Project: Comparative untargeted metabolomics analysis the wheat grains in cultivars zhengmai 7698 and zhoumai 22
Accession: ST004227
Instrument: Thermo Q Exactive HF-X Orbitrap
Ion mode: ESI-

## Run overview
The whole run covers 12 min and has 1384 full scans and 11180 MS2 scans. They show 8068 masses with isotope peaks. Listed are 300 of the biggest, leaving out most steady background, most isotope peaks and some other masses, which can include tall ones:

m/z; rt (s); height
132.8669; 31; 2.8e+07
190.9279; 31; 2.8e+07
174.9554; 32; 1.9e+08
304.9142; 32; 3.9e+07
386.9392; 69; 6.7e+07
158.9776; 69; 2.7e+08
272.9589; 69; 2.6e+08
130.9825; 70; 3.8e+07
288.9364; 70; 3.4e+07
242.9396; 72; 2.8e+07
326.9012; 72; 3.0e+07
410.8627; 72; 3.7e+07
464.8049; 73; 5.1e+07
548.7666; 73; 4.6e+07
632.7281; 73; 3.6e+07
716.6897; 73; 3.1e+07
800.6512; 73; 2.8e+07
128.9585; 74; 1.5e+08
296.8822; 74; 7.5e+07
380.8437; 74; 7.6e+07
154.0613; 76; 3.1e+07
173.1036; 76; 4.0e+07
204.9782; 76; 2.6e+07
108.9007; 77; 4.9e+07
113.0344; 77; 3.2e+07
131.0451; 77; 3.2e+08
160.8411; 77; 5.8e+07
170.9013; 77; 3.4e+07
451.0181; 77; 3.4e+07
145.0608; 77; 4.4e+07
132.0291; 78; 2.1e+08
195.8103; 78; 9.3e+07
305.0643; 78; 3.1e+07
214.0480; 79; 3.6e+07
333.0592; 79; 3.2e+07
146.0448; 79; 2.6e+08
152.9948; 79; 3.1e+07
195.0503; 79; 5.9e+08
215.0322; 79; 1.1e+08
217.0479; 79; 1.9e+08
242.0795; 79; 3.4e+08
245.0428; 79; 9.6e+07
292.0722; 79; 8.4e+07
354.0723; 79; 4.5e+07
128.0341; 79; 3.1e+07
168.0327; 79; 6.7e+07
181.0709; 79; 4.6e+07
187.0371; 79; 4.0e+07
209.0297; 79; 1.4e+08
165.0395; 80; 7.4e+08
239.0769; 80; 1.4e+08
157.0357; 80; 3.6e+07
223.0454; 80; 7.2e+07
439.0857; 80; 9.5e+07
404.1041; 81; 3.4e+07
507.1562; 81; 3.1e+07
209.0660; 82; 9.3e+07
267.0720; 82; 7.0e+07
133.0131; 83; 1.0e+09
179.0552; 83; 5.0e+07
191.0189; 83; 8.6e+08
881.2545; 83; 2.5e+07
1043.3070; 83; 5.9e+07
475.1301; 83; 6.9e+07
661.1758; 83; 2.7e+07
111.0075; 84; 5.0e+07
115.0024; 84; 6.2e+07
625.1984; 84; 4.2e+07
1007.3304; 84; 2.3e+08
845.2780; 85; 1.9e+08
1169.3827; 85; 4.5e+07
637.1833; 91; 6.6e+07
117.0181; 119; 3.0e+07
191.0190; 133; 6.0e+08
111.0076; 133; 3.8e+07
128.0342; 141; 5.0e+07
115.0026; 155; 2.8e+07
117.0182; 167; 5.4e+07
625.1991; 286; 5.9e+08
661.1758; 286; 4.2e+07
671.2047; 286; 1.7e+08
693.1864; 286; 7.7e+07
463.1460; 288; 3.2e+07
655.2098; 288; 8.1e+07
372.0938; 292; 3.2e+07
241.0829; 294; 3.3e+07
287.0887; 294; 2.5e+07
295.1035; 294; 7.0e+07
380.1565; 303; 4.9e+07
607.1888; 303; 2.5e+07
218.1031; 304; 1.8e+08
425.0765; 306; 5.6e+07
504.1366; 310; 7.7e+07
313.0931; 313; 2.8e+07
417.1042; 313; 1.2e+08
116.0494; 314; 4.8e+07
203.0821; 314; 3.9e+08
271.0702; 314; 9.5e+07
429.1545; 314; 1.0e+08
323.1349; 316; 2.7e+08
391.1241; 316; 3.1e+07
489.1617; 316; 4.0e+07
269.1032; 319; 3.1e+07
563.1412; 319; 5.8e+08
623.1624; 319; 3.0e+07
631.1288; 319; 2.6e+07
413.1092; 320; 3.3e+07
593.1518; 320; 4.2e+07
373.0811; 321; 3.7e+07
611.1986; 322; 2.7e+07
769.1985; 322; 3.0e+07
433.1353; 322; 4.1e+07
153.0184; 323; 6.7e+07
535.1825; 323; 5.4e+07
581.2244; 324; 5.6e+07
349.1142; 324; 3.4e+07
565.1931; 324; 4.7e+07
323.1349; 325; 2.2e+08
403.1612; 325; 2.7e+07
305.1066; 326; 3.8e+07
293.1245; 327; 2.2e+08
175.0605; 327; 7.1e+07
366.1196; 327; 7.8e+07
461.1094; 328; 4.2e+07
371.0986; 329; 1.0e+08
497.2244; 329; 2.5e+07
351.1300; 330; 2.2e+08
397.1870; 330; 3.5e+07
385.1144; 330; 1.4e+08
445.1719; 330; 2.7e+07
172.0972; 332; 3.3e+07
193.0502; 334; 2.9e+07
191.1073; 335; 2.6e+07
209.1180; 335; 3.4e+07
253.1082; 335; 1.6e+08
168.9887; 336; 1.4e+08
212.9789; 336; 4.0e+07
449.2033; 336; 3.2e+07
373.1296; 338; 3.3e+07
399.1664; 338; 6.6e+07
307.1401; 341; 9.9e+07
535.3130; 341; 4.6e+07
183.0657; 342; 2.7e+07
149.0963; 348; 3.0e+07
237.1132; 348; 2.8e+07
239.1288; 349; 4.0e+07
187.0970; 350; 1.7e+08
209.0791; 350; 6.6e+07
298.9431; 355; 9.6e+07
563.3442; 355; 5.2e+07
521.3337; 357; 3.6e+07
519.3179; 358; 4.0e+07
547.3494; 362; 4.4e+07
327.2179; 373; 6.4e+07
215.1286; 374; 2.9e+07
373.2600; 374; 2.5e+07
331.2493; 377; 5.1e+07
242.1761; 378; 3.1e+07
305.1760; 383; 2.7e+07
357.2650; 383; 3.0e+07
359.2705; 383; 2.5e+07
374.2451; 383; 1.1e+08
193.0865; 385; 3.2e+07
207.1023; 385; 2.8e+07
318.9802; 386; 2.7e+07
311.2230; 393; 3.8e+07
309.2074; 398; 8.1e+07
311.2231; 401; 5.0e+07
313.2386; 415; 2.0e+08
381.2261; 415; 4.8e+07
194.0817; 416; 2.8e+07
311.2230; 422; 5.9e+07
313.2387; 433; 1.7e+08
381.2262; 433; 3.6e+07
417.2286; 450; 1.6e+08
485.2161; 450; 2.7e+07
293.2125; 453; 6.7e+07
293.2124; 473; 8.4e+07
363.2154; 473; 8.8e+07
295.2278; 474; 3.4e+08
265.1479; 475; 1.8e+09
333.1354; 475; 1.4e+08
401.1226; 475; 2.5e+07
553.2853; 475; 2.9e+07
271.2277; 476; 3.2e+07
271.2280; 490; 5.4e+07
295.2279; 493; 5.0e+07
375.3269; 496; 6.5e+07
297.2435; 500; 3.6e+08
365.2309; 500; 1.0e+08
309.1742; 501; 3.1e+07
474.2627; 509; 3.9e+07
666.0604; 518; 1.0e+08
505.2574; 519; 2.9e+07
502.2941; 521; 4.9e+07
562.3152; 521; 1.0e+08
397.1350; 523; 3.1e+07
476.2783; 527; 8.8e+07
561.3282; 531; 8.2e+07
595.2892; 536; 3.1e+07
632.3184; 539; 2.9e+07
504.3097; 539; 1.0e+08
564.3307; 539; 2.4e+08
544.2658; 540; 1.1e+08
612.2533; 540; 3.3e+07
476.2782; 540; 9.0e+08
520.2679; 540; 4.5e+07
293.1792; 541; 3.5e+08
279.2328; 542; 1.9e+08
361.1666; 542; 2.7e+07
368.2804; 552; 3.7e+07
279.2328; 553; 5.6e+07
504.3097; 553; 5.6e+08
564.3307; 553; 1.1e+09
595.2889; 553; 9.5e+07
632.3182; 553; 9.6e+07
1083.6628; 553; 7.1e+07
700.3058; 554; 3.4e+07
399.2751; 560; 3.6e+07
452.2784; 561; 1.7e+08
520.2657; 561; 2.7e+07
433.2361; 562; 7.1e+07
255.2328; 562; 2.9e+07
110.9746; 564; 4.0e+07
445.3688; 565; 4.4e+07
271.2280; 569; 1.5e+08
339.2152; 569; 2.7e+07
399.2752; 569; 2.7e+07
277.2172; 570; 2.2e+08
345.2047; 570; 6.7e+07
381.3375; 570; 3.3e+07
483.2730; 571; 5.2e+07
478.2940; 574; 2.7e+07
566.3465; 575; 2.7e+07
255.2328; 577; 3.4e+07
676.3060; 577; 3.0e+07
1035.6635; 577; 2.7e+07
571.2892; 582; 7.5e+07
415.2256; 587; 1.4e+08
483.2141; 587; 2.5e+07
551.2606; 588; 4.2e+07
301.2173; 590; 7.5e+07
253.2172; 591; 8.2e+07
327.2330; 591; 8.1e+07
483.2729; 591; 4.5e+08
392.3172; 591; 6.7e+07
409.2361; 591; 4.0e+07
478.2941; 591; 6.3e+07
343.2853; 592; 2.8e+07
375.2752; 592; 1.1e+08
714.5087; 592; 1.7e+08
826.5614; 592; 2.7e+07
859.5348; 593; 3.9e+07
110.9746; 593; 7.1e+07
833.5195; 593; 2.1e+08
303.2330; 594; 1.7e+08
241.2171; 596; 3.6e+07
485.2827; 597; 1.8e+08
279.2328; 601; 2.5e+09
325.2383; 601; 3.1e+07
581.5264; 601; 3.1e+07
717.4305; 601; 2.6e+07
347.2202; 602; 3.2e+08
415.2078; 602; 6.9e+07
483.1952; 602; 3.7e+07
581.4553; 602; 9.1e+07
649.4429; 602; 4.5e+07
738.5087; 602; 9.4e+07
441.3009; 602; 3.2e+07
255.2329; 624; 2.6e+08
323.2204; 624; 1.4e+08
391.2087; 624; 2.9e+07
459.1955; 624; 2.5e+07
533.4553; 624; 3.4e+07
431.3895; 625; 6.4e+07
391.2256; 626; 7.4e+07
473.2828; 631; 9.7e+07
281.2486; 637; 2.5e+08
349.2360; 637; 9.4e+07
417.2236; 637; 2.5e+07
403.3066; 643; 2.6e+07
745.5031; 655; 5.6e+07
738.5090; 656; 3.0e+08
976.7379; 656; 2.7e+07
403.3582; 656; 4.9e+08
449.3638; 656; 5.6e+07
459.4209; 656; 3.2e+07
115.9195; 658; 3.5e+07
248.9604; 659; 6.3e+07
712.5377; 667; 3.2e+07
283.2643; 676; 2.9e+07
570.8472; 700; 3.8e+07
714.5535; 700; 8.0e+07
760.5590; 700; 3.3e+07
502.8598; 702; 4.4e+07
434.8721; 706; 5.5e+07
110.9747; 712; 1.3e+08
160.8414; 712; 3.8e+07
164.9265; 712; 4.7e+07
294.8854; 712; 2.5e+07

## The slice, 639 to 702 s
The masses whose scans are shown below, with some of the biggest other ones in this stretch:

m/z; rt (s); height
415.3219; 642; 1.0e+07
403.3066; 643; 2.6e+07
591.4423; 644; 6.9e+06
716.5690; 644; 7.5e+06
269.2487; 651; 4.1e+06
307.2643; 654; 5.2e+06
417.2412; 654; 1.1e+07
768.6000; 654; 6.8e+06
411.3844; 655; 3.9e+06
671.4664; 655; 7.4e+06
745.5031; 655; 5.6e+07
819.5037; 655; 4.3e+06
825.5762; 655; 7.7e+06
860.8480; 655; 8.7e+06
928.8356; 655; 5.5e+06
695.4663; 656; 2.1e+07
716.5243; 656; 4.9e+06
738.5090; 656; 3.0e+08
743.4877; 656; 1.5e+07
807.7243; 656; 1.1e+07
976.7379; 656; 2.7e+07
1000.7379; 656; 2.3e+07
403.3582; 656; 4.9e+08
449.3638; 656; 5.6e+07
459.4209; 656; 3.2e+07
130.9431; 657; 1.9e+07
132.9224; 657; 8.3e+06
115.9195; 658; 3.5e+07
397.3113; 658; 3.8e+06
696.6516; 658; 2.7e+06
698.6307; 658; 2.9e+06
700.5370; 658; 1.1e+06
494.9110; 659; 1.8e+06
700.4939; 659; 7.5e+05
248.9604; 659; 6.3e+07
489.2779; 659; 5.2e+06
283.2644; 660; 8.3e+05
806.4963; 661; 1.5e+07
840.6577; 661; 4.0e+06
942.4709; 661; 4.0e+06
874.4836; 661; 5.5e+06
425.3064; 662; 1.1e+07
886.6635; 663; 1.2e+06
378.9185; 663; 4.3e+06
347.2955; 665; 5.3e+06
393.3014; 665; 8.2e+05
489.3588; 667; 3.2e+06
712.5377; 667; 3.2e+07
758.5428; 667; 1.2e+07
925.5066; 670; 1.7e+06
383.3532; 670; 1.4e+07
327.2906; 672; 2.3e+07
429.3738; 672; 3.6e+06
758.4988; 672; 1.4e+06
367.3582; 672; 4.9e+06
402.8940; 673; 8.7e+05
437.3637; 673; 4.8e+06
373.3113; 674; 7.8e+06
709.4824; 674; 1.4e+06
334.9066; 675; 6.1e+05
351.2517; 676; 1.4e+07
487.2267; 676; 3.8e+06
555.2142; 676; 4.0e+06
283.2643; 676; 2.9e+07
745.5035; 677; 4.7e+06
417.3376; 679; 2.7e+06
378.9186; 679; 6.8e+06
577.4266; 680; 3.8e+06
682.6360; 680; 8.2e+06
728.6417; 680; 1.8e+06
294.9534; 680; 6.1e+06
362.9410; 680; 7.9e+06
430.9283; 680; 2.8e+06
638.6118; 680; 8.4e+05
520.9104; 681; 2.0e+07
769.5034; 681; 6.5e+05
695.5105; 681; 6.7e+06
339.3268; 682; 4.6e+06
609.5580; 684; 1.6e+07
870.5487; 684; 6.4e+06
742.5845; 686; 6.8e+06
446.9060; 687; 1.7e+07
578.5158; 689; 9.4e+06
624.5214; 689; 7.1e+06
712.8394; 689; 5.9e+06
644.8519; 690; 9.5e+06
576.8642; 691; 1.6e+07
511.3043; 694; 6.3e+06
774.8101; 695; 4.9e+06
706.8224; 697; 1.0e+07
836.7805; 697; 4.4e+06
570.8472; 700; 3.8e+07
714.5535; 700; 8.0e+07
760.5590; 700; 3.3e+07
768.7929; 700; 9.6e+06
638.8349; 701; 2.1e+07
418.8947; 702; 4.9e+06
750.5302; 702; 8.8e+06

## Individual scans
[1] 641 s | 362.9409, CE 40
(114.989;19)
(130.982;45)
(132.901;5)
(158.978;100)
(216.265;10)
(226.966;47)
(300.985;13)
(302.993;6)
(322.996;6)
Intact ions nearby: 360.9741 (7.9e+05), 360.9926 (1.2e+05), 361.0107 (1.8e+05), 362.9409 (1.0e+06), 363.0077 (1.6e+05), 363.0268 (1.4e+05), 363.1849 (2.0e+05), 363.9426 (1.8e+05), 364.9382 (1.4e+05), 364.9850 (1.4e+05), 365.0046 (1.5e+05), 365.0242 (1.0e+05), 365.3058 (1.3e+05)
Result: Reads as inorganic or metal-containing ion. Estimated probability 0.80.

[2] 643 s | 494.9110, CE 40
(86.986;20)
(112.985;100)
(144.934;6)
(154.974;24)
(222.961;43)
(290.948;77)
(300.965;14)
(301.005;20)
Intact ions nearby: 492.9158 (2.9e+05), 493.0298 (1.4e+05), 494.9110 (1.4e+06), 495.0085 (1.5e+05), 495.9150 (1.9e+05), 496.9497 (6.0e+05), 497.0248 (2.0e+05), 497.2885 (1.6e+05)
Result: Reads as inorganic or metal-containing ion. Estimated probability 0.80.

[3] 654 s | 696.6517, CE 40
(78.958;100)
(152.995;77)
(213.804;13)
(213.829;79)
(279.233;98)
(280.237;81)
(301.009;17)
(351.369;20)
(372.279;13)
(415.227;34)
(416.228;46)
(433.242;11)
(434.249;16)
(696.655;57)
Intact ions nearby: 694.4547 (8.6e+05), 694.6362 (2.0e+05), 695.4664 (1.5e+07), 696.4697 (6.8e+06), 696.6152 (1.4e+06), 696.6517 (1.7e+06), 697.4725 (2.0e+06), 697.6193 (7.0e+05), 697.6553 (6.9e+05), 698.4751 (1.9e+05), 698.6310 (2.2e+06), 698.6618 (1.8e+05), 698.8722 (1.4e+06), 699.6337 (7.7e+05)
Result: Unassigned. The spectrum may be mixed.

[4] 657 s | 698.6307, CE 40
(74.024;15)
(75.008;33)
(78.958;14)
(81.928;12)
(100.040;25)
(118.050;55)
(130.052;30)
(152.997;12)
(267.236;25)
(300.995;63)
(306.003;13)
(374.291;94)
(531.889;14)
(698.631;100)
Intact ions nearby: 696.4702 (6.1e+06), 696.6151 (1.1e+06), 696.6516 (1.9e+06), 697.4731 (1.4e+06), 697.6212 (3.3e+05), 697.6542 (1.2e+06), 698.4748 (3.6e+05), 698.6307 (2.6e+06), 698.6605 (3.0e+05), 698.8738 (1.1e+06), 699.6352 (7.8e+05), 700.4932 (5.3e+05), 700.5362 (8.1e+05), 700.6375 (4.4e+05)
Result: No annotation.

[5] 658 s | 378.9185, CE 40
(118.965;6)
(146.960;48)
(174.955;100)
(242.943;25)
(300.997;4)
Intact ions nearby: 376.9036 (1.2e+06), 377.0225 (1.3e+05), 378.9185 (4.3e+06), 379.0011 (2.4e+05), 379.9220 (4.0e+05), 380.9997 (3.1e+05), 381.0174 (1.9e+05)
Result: Reads as inorganic or metal-containing ion. Estimated probability 0.80.

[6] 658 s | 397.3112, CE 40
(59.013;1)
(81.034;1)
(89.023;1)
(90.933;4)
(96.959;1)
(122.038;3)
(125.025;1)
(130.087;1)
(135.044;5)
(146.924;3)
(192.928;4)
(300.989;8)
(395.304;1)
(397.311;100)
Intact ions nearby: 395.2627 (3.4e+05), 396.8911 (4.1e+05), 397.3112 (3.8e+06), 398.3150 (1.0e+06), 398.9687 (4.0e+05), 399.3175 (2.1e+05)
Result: Unknown.

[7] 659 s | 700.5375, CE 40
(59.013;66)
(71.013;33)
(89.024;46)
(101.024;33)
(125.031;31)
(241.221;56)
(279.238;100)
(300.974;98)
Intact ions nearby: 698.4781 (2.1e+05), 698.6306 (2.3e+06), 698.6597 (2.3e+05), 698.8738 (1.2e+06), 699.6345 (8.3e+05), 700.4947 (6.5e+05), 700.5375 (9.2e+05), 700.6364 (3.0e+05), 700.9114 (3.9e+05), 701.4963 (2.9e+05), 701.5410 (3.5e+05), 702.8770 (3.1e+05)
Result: Ion formula probably C39H74NO9-. Some main peaks are unassigned, so the spectrum may be mixed. The spectrum may be mixed.

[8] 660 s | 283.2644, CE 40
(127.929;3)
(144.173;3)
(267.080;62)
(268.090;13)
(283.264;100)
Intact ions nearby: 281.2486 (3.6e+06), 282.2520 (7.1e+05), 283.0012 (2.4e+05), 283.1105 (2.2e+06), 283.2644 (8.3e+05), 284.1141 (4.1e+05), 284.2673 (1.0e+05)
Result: Ion formula probably C18H35O2-. This scan alone may not settle the call. The spectrum may be mixed.

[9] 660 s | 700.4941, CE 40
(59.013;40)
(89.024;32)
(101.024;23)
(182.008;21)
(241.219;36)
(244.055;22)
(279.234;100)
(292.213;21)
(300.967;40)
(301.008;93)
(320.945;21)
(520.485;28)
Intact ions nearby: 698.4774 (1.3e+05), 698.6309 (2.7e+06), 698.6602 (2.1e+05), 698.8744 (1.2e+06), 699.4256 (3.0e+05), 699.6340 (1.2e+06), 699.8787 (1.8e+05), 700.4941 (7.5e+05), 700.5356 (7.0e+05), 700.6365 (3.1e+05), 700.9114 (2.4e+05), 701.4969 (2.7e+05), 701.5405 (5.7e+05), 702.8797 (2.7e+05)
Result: Ion formula probably C38H71NO8P-. This scan alone may not settle the call. The spectrum may be mixed.

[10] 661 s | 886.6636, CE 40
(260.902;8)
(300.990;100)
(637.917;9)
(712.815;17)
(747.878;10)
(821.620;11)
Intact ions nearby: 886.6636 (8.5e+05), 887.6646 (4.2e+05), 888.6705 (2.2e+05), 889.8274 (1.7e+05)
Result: Ion formula probably C49H92NO12-. Another ion of the same compound would help confirm this. Some main peaks are unassigned, so the spectrum may be mixed.

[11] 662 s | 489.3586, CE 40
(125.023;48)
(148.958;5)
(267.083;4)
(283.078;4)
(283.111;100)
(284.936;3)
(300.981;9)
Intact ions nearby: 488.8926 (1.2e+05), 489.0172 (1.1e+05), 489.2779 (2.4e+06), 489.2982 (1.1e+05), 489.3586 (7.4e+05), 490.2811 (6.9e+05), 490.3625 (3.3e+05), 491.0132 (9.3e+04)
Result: Ion formula probably C30H49O5-. Some main peaks are unassigned, so the spectrum may be mixed. The spectrum may be mixed.

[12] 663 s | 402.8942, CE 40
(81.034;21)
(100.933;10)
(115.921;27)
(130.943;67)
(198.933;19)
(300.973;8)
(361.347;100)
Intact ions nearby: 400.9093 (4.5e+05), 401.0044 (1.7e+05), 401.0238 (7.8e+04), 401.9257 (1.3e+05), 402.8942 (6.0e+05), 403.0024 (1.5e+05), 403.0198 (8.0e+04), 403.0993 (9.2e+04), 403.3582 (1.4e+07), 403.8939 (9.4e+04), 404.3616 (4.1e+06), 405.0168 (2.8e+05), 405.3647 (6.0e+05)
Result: Reads as inorganic or metal-containing ion. This scan alone may not settle the call. Estimated probability 0.78. The spectrum may be mixed.

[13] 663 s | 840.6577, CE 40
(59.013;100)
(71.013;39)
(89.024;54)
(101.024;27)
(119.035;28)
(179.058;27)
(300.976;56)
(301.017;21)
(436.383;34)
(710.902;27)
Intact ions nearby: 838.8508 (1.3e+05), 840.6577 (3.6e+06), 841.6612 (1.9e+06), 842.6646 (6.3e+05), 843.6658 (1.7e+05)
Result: Ion formula probably C48H90NO10-. This scan alone may not settle the call. Estimated probability 0.77.
Peak formulas, by exact mass: 59.013: C2H3O2-; 71.013: C3H3O2-; 89.024: C3H5O3-; 101.024: C4H5O3-; 119.035: C4H7O4-; 179.058: C9H9NO3-•

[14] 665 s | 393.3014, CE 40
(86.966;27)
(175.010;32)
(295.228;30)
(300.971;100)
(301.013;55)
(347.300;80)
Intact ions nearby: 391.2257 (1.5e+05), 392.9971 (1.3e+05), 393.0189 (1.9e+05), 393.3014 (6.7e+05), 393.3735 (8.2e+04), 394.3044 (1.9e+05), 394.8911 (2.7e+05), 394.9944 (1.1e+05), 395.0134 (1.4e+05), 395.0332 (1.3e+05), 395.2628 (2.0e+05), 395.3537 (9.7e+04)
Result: Composition C24H41O4-; not identified further. This scan alone may not settle the call.

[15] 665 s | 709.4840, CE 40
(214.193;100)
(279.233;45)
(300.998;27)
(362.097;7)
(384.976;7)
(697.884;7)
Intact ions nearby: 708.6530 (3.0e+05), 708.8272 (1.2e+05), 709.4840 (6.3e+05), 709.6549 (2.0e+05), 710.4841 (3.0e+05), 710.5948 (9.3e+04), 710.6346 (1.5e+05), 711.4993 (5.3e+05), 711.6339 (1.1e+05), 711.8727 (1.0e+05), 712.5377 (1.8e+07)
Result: Ion formula probably C40H70O8P-. This scan alone may not settle the call. Estimated probability 0.72.
Chance of each structure for C40H71O8P [M-H]-: 0.12 CCCCC=CCC=CCCCCCCCC(=O)OCC(COP(=O)(O)OCC)OC(=O)CCCCCCCC=CCC=CCCCCC; 0.04 CCCCCC=CCC=CCCCCCCCC(=O)OCC(COP(=O)(O)OC)OC(=O)CCCCCCCC=CCC=CCCCCC; 0.03 CCCC=CCC=CCCCCCCCC(=O)OCC(COP(=O)(O)OCCC)OC(=O)CCCCCCCC=CCC=CCCCCC; 0.81 something else

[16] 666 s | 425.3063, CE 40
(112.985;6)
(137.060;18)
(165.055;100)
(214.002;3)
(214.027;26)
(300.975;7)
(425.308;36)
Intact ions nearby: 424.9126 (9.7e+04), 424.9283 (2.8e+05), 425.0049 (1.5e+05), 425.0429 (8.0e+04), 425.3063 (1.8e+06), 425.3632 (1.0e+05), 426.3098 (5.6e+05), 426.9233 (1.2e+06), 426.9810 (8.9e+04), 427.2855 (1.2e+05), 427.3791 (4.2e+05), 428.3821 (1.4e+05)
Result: Ion C28H41O3-, likely [M-H]- of C28H42O3; structure open. This scan alone may not settle the call. Estimated probability 0.87.
Peak formulas, by exact mass: 137.060: C8H9O2-; 165.055: C9H9O3-; 425.308: C28H41O3- precursor
Chance of each structure for C28H42O3 [M-H]-: 0.08 CC(C)=CCCC(C)=CCCC(C)=CCCC1(C)CCc2c(C)c(C)c(O)c(O)c2O1; 0.06 CC(C)=CCCC(C)=CCCC(C)=CCCC1(C)CCc2c(CO)c(O)cc(C)c2O1; 0.05 CC(C)=CCCC(C)=CCCC(C)=CCCC1(C)CCc2cc(O)c(CO)c(C)c2O1; 0.04 CC(C)=CCCC(C)=CCCC(C)=CCCC1(C)CC(O)c2cc(O)c(C)c(C)c2O1; 0.77 something else

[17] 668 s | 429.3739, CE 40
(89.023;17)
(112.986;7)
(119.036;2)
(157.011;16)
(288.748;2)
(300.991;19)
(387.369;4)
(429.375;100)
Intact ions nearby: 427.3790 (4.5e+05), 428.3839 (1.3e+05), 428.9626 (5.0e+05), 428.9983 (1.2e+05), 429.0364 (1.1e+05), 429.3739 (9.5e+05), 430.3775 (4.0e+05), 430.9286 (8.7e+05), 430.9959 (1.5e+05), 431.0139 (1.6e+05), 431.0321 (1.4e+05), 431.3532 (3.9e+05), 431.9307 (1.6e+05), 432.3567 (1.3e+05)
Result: No confident match or formula.

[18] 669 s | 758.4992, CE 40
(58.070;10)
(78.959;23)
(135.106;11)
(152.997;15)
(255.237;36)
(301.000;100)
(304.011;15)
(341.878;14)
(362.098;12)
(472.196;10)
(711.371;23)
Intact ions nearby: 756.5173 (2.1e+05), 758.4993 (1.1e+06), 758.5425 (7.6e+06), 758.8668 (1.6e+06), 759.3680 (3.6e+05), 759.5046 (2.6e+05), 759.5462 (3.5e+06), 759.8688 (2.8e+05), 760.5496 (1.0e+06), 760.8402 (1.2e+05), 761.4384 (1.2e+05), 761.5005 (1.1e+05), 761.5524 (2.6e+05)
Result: Ion formula probably C40H73NO10P-. The spectrum may be mixed.

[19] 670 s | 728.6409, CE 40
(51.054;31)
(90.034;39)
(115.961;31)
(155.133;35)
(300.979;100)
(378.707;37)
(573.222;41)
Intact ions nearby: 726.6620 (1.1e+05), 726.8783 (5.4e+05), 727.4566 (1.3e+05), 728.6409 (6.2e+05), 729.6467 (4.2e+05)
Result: Ion formula probably C43H86NO7-. Another ion of the same compound would help confirm this. Some main peaks are unassigned, so the spectrum may be mixed.

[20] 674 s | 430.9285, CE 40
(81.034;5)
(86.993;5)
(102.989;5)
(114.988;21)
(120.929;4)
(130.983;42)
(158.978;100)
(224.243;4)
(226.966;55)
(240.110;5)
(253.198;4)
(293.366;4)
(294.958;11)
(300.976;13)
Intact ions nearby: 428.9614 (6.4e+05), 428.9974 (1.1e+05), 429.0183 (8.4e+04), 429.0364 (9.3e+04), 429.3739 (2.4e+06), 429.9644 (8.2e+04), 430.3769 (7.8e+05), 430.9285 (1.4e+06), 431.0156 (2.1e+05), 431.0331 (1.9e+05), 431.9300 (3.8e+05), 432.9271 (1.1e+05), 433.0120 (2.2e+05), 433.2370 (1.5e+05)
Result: Reads as inorganic or metal-containing ion. Estimated probability 0.80.

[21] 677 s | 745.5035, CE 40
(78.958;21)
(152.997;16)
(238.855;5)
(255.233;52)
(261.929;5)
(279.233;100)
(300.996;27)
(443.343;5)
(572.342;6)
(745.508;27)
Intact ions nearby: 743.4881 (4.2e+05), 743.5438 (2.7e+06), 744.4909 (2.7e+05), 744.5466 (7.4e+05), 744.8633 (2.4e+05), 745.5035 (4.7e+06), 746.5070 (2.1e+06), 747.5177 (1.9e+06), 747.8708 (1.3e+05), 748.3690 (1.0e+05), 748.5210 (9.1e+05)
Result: Composition C40H74O10P-; not identified further.

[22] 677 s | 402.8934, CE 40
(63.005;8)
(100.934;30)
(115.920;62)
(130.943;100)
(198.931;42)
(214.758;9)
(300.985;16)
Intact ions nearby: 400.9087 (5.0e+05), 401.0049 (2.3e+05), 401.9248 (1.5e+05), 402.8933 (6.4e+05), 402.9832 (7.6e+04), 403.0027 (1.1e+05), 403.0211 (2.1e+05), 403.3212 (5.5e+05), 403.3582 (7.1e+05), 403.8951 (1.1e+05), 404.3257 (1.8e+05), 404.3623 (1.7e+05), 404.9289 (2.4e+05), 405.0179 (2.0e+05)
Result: Reads as inorganic or metal-containing ion. Estimated probability 0.80. The spectrum may be mixed.

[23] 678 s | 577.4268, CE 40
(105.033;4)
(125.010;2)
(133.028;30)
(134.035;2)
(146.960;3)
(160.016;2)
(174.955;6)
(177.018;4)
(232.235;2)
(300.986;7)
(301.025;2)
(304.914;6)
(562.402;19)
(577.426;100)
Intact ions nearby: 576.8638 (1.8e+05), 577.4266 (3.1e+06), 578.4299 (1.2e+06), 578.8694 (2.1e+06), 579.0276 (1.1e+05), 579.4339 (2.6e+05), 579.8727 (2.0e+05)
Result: [M-H]- of C38H58O4; a weak lead is campestanyl ferulate, COc1cc(C=CC(=O)OC2CCC3(C)C(CCC4C3CCC3(C)C(C(C)CCC(C)C(C)C)CCC43)C2)ccc1O or something close to it.

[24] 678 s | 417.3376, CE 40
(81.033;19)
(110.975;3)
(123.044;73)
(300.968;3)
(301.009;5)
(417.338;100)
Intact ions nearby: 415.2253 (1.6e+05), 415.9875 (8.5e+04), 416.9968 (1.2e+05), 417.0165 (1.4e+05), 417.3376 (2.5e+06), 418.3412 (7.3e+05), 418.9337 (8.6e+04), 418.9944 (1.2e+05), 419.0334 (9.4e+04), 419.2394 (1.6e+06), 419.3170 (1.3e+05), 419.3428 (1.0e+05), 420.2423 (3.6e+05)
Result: Candidate ion formulas, none certain: C27H45O3-, score 0.70. The first would be C27H46O3 as [M-H]-. Assuming C27H45O3-: assigned ions: 123.044 C7H7O2-, 81.033 C5H5O-.

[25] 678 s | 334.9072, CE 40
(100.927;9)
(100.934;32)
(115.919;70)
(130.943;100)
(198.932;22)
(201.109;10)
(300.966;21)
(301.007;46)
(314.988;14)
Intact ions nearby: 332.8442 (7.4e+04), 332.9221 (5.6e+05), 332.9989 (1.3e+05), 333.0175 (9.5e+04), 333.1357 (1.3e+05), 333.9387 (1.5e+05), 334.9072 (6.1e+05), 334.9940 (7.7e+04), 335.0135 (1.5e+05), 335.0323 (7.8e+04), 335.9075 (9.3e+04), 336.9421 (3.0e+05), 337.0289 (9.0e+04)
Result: Reads as inorganic or metal-containing ion. Estimated probability 0.80.

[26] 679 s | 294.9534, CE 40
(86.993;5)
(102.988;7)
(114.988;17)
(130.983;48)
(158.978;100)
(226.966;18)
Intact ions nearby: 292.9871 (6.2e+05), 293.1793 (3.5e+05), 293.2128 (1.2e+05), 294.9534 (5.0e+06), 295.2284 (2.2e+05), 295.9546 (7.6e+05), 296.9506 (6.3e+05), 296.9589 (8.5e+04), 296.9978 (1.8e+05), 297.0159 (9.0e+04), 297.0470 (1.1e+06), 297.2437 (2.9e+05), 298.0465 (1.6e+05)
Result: Reads as inorganic or metal-containing ion. Estimated probability 0.80.

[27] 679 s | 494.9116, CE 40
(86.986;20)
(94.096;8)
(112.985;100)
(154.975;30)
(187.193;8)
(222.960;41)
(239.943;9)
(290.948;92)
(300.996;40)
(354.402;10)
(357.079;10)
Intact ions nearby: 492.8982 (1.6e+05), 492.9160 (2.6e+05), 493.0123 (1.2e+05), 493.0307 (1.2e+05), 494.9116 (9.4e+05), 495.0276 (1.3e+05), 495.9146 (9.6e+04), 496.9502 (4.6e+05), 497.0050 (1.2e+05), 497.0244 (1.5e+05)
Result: Reads as inorganic or metal-containing ion. Estimated probability 0.80.

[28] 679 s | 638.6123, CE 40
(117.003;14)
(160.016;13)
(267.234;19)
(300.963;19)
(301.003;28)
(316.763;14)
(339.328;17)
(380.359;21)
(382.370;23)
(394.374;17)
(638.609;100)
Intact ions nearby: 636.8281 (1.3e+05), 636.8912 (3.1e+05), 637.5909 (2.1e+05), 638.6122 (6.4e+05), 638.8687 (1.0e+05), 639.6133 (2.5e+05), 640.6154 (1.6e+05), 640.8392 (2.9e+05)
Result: Ion formula probably C40H80NO4-. This scan alone may not settle the call.

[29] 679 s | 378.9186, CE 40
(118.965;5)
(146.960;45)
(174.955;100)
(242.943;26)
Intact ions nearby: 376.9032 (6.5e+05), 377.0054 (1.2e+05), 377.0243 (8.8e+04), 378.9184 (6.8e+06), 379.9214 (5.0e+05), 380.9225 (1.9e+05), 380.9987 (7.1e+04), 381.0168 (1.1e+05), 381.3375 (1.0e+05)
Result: Reads as inorganic or metal-containing ion. Estimated probability 0.80.

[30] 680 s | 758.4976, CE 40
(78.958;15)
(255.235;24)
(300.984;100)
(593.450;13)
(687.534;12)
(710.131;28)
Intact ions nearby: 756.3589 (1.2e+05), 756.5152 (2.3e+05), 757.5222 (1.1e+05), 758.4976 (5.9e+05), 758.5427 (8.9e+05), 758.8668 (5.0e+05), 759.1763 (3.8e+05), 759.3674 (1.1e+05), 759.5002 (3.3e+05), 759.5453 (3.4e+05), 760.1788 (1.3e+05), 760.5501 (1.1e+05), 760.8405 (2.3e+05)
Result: Ion formula probably C40H73NO10P-. The spectrum may be mixed.

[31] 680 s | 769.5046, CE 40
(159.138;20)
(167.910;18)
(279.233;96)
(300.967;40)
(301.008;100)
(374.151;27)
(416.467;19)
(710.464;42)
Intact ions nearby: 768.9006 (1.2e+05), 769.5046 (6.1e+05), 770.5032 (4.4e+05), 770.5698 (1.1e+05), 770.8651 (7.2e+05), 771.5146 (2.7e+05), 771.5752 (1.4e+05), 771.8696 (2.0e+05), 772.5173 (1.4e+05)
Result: Ion formula probably C42H74O10P-. This scan alone may not settle the call.

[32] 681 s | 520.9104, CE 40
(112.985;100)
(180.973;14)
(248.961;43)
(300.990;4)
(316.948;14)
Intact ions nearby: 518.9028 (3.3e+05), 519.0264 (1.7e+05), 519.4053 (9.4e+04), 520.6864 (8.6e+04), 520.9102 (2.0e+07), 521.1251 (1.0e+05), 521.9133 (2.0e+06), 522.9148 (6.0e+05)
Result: Reads as inorganic or metal-containing ion. Estimated probability 0.80.

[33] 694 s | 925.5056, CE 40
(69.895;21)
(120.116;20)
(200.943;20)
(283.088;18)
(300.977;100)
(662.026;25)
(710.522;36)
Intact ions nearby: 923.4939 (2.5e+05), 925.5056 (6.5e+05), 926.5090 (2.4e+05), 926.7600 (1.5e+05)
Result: Ion formula probably C46H79NaO15P-. Another ion of the same compound would help confirm this.

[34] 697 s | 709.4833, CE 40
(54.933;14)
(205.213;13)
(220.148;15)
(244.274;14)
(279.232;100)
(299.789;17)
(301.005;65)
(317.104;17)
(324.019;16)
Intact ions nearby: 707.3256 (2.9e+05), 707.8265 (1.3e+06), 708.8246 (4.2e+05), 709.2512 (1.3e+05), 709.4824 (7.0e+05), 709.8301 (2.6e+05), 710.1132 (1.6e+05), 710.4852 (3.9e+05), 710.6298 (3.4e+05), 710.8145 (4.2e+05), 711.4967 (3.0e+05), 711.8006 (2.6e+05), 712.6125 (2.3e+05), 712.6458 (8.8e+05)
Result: Ion formula probably C40H70O8P-. This scan alone may not settle the call. The spectrum may be mixed.

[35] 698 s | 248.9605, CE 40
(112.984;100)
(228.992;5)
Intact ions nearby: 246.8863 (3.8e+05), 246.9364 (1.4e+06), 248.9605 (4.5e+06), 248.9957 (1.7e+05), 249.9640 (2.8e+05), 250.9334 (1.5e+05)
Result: Probably not a sample metabolite as such: salt cluster ion, C4O4F6Na-. Estimated probability 0.97.

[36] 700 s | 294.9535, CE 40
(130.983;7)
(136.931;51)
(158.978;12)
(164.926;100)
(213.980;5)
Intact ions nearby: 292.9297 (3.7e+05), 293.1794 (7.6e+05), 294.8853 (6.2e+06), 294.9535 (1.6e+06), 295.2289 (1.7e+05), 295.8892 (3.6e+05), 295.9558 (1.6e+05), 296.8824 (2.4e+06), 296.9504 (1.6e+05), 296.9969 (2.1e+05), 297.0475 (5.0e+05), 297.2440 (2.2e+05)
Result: Reads as inorganic or metal-containing ion. Estimated probability 0.80. The spectrum may be mixed.

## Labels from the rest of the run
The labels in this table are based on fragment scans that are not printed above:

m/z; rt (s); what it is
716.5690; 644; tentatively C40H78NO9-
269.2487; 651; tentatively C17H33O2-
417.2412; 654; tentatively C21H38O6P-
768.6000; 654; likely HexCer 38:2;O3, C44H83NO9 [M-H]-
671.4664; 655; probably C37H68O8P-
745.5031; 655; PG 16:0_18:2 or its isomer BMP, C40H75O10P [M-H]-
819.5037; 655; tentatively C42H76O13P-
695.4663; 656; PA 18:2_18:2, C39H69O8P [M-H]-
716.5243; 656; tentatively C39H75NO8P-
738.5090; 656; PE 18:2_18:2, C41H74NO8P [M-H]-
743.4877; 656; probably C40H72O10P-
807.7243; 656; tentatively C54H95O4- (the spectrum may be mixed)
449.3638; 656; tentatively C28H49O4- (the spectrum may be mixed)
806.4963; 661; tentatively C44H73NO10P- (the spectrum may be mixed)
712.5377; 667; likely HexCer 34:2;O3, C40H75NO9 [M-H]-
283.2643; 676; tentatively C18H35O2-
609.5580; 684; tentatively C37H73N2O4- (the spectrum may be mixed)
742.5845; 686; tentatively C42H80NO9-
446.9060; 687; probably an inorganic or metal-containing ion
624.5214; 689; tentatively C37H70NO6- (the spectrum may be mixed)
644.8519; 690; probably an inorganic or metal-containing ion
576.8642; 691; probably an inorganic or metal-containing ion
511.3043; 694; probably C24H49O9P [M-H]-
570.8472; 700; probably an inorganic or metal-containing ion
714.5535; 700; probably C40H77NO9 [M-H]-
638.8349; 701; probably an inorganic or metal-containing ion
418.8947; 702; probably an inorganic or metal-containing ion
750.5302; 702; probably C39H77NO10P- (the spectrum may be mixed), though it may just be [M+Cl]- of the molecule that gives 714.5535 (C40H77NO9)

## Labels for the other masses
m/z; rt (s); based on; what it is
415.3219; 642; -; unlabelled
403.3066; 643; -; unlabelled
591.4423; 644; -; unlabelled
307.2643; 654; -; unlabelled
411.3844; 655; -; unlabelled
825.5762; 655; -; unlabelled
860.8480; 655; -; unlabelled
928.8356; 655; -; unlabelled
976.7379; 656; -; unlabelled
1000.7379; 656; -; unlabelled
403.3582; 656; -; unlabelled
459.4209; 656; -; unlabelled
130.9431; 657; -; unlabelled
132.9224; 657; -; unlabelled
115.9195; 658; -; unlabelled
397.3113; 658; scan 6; unlabelled
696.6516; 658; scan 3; unlabelled
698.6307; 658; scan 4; unlabelled
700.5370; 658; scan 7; tentatively C39H74NO9- (the spectrum may be mixed)
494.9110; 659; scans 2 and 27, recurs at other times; probably an inorganic or metal-containing ion (perhaps background, or a peak's tail)
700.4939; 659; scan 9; tentatively C38H71NO8P- (the spectrum may be mixed)
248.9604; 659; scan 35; probably a salt cluster ion
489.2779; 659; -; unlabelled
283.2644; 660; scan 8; tentatively C18H35O2- (the spectrum may be mixed)
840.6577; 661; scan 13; tentatively C48H90NO10-
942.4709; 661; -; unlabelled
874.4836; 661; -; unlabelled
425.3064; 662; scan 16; probably C28H42O3 [M-H]-
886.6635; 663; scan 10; tentatively C49H92NO12- (the spectrum may be mixed)
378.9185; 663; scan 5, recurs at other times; probably an inorganic or metal-containing ion (perhaps background, or a peak's tail)
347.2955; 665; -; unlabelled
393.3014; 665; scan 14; probably C24H41O4-
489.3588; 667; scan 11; tentatively C30H49O5- (the spectrum may be mixed)
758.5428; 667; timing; probably [M+HCOO]- of the molecule that gives 712.5377 (likely HexCer 34:2;O3)
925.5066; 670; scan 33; tentatively C46H79NaO15P-
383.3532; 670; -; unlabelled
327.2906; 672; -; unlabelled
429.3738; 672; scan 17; unlabelled
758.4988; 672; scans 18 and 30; tentatively C40H73NO10P- (the spectrum may be mixed)
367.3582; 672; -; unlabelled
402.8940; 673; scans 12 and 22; probably an inorganic or metal-containing ion
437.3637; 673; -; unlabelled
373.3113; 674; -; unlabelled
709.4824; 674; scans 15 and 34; tentatively C40H70O8P-
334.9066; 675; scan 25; probably an inorganic or metal-containing ion
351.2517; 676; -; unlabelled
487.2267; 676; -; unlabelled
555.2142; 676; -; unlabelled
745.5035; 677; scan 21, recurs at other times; probably C40H74O10P- (perhaps background, or a peak's tail)
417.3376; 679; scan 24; unlabelled
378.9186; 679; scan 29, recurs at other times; probably an inorganic or metal-containing ion (perhaps background, or a peak's tail)
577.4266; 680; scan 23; tentatively campestanyl ferulate or an isomer, C38H58O4 [M-H]-
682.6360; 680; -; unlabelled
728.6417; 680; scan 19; tentatively C43H86NO7- (the spectrum may be mixed)
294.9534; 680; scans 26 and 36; probably an inorganic or metal-containing ion
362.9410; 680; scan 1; probably an inorganic or metal-containing ion
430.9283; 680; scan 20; probably an inorganic or metal-containing ion
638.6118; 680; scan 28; tentatively C40H80NO4-
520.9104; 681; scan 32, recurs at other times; probably an inorganic or metal-containing ion (perhaps background, or a peak's tail)
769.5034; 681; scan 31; tentatively C42H74O10P-
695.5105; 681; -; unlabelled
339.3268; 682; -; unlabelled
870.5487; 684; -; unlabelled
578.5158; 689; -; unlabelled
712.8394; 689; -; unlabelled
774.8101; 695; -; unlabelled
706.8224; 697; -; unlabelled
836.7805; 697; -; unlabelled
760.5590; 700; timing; probably [M+HCOO]- of the molecule that gives 714.5535 (C40H77NO9)
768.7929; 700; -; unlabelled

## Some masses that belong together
- At 667 s, 2 masses probably come from one molecule, likely HexCer 34:2;O3 (C40H75NO9): 712.5377 [M-H]- and 758.5428 [M+HCOO]-.
- At 700 s, 2 masses probably come from one molecule, C40H77NO9: 714.5535 [M-H]- and 760.5590 [M+HCOO]-.